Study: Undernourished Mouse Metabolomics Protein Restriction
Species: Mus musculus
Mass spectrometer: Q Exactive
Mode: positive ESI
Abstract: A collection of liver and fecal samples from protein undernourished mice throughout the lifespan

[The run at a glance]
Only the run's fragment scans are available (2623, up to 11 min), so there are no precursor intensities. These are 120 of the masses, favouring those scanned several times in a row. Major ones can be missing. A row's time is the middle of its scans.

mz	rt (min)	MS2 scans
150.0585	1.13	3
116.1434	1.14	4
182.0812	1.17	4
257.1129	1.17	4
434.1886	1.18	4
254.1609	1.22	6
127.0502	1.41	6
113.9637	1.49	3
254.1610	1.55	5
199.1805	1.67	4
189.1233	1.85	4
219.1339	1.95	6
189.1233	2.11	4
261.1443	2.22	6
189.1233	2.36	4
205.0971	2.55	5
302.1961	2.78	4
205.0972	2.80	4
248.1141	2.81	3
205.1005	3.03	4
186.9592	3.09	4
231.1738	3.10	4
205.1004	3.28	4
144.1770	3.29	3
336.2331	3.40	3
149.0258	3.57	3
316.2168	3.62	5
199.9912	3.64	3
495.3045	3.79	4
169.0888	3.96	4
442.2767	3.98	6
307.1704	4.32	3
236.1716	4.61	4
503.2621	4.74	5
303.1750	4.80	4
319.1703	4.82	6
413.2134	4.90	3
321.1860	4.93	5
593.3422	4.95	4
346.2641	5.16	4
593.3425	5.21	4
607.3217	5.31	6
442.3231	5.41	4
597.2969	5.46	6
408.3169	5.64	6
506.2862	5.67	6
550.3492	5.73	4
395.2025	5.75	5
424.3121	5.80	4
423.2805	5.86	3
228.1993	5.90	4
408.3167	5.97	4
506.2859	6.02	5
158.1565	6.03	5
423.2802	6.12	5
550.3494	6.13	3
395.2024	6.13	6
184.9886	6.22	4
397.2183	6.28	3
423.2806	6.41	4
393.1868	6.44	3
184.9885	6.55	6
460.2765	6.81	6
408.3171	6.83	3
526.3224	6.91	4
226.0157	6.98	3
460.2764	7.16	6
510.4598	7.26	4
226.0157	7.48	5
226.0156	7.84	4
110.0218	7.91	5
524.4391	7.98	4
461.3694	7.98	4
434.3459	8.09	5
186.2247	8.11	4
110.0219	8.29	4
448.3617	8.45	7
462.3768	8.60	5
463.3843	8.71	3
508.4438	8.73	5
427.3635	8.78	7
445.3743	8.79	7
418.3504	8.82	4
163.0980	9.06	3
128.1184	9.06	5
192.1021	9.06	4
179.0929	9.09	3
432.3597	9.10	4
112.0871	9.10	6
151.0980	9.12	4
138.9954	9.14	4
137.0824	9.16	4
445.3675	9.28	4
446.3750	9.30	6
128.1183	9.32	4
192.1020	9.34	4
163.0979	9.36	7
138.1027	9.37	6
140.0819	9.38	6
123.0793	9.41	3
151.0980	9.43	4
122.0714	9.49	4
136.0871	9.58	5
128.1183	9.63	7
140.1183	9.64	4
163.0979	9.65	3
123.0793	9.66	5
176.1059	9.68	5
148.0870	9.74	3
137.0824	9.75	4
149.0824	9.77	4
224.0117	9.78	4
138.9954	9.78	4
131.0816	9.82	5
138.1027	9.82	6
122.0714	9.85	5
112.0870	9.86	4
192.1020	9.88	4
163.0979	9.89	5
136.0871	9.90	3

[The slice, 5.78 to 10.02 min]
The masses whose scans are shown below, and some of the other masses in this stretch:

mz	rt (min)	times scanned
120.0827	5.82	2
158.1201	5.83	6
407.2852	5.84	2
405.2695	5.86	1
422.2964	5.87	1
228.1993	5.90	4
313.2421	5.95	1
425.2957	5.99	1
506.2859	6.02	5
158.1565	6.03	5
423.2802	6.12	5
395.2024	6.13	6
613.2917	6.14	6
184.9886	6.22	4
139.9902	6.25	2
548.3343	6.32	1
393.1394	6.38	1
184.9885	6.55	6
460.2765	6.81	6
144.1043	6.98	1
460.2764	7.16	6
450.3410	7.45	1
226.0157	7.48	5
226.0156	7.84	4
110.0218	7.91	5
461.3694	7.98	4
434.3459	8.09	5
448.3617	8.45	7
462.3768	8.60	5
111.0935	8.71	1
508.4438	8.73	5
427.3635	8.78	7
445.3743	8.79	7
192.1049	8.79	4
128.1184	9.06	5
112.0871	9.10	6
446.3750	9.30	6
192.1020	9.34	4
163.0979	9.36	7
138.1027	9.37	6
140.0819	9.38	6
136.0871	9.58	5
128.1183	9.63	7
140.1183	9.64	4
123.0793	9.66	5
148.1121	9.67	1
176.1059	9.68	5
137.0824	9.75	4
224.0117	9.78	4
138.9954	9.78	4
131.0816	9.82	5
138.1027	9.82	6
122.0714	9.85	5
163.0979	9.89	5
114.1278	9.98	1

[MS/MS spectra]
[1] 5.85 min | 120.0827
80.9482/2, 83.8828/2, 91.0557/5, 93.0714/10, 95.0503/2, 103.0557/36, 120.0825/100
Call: Mass differences fit NH3 to 103.0557, HCN to 93.0714.

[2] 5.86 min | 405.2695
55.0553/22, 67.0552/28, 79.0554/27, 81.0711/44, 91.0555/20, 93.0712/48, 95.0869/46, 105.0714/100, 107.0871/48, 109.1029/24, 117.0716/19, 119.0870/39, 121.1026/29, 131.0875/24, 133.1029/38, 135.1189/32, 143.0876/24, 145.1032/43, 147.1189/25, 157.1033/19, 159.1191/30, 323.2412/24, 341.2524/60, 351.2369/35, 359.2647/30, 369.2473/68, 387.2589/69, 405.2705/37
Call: Mass differences fit H2O to 387.2589, 2 H2O to 369.2473, 3 H2O to 351.2369, CH2O2 + H2O to 341.2524.

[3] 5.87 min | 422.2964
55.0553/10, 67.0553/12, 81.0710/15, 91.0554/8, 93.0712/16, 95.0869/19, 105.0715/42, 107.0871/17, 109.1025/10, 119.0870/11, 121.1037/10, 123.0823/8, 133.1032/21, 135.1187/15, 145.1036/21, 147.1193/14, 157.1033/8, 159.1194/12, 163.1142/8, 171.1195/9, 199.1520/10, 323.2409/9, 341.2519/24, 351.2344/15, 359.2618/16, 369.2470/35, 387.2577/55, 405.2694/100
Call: Mass differences fit NH3 to 405.2694, H2O + NH3 to 387.2577.

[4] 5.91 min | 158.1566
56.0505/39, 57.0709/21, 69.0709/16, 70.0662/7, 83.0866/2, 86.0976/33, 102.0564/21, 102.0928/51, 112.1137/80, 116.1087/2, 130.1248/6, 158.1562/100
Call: Mass differences fit C2H6O to 112.1137, C4H8 to 102.0928.

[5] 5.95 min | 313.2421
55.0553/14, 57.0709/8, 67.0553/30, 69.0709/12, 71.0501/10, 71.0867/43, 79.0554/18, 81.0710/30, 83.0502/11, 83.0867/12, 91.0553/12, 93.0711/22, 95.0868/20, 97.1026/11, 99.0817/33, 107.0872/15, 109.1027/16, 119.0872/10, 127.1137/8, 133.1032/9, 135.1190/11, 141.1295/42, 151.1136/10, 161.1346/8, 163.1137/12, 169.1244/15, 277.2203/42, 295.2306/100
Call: Mass differences fit H2O to 295.2306, 2 H2O to 277.2203.

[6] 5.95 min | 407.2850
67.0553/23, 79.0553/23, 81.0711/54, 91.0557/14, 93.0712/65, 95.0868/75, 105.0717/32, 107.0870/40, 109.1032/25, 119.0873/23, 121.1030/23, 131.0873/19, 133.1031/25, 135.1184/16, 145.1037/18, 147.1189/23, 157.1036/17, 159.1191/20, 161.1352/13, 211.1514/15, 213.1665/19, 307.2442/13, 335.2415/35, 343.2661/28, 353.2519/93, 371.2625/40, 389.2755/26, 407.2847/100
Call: Mass differences fit 2 H2O to 371.2625, 3 H2O to 353.2519.

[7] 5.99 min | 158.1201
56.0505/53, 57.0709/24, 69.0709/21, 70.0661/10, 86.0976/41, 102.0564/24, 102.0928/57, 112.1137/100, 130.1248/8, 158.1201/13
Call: Mass differences fit CH2O2 to 112.1137, C4H8 to 102.0564.

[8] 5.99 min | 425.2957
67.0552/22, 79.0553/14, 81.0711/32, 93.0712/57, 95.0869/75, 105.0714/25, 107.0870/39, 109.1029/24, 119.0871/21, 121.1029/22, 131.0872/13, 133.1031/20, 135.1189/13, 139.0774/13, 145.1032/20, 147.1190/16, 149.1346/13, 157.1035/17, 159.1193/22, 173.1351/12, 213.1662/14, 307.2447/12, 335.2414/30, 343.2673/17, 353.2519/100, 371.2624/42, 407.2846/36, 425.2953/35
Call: Mass differences fit H2O to 407.2846, 3 H2O to 371.2624.

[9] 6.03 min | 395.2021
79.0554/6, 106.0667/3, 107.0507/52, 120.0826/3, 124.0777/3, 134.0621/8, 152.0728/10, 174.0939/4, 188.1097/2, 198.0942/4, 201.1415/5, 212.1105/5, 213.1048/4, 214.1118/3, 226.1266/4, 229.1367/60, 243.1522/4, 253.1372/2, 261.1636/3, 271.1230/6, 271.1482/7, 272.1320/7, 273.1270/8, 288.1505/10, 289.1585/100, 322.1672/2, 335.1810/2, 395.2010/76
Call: Tentative composition C20H31N2O4S+.
Fragment ions: m/z 395.2010 C20H31N2O4S+ precursor; m/z 289.1585 C13H25N2O3S+; m/z 273.1270 C12H21N2O3S+; m/z 272.1320 C13H22NO3S+; m/z 271.1482 C13H23N2O2S+; m/z 229.1367 C11H21N2OS+; m/z 212.1105 C11H18NOS+; m/z 201.1415 C10H21N2S+

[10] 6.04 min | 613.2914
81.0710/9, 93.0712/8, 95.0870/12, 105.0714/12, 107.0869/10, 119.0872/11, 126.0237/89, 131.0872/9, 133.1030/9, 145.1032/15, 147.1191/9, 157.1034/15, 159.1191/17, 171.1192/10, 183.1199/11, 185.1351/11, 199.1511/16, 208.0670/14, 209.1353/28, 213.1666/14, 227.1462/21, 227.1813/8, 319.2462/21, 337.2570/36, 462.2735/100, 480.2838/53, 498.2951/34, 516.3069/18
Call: No confident match or formula.

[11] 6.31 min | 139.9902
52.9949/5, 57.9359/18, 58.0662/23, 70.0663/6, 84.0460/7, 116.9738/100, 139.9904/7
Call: Likely inorganic or metal-containing ion.

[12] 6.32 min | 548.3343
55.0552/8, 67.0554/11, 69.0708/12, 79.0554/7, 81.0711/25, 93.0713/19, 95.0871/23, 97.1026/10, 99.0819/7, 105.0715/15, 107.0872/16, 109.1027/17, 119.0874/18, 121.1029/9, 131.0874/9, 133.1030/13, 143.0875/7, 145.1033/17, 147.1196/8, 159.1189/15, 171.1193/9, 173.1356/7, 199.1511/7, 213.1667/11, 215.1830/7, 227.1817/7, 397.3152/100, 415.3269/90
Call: Tentative composition C27H51NO8P+.

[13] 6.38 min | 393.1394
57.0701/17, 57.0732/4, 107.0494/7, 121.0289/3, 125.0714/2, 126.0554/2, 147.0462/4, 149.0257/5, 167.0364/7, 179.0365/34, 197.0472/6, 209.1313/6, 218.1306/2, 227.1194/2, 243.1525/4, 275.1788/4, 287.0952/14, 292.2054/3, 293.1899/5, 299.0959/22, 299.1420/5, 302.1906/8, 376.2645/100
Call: By mass alone: 107.0494 C7H7O+, 57.0701 C4H9+.

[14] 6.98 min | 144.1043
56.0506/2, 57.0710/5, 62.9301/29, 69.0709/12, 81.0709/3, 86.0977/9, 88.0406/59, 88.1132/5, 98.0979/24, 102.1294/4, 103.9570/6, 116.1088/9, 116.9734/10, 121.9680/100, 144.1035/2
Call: Mass differences fit CH2O2 to 98.0979, C4H8 to 88.0406.

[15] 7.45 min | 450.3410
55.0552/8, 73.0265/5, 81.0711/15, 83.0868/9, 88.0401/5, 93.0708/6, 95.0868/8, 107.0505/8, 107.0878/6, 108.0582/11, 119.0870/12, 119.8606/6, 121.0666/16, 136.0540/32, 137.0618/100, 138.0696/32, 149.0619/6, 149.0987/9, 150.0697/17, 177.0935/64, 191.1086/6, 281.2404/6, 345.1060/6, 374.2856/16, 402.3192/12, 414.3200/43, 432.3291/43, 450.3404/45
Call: Mass differences fit H2O to 432.3291, 2 H2O to 414.3200.

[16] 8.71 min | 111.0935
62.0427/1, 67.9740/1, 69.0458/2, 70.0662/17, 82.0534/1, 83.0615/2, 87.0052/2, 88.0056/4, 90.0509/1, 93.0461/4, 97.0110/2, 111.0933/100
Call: Mass differences fit C2H4 to 83.0615, C3H6 to 69.0458.

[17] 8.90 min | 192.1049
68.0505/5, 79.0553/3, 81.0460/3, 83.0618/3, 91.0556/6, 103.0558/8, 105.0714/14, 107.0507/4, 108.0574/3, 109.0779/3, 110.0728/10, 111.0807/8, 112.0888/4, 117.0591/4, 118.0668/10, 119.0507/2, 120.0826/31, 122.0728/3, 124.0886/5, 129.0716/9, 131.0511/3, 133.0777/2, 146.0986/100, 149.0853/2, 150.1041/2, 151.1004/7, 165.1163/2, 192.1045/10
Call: Mass differences fit CH2O2 to 146.0986.

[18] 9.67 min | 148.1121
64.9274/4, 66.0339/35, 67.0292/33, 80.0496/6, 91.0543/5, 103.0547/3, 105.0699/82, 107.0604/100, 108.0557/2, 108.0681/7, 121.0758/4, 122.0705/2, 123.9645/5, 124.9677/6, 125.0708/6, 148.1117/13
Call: Ion formula C10H14N+; adduct and structure open.

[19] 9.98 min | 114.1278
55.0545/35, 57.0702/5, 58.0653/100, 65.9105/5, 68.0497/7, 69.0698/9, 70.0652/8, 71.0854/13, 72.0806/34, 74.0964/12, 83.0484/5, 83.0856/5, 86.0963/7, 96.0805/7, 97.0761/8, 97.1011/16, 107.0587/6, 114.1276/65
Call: Ion formula C7H16N+; adduct and structure open.
Fragment ions: m/z 114.1276 C7H16N+ precursor; m/z 97.1011 C7H13+; m/z 86.0963 C5H12N+; m/z 83.0856 C6H11+; m/z 74.0964 C4H12N+; m/z 72.0806 C4H10N+; m/z 71.0854 C5H11+; m/z 70.0652 C4H8N+; m/z 69.0698 C5H9+; m/z 58.0653 C3H8N+; m/z 57.0702 C4H9+; m/z 55.0545 C4H7+

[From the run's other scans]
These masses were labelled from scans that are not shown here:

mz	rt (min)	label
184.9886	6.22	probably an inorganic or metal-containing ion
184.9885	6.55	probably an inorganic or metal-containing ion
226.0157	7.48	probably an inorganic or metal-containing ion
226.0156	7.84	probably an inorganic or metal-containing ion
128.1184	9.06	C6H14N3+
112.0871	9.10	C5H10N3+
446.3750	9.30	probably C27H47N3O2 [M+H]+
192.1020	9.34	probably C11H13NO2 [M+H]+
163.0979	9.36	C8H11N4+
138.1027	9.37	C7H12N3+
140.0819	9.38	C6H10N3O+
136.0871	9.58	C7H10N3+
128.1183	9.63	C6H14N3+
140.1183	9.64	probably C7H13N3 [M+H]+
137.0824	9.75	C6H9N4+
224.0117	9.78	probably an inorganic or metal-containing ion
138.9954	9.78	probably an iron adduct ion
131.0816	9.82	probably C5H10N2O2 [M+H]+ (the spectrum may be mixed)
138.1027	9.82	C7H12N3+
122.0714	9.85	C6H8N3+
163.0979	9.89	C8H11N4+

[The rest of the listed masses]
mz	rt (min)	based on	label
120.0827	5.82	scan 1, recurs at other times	not assigned (perhaps background, or a peak's tail)
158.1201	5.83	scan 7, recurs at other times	not assigned (perhaps background, or a peak's tail)
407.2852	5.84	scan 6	not assigned
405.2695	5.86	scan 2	not assigned
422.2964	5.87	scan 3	not assigned
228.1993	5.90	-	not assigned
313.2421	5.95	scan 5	not assigned
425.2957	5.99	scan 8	not assigned
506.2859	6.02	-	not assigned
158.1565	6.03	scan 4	not assigned
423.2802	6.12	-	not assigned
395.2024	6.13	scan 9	tentatively C20H31N2O4S+
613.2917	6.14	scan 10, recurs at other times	not assigned (perhaps background, or a peak's tail)
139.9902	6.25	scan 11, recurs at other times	probably an inorganic or metal-containing ion (perhaps background, or a peak's tail)
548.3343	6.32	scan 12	tentatively C27H51NO8P+
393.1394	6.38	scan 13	not assigned
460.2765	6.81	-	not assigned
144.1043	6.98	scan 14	not assigned
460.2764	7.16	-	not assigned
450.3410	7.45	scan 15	not assigned
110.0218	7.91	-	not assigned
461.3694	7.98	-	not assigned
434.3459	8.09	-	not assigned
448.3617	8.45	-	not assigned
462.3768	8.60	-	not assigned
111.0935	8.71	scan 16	not assigned
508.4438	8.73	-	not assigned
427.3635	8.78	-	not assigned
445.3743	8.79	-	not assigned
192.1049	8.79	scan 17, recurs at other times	not assigned (perhaps background, or a peak's tail)
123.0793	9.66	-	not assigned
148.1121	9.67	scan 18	probably C10H14N+
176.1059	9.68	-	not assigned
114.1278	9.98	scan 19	C7H16N+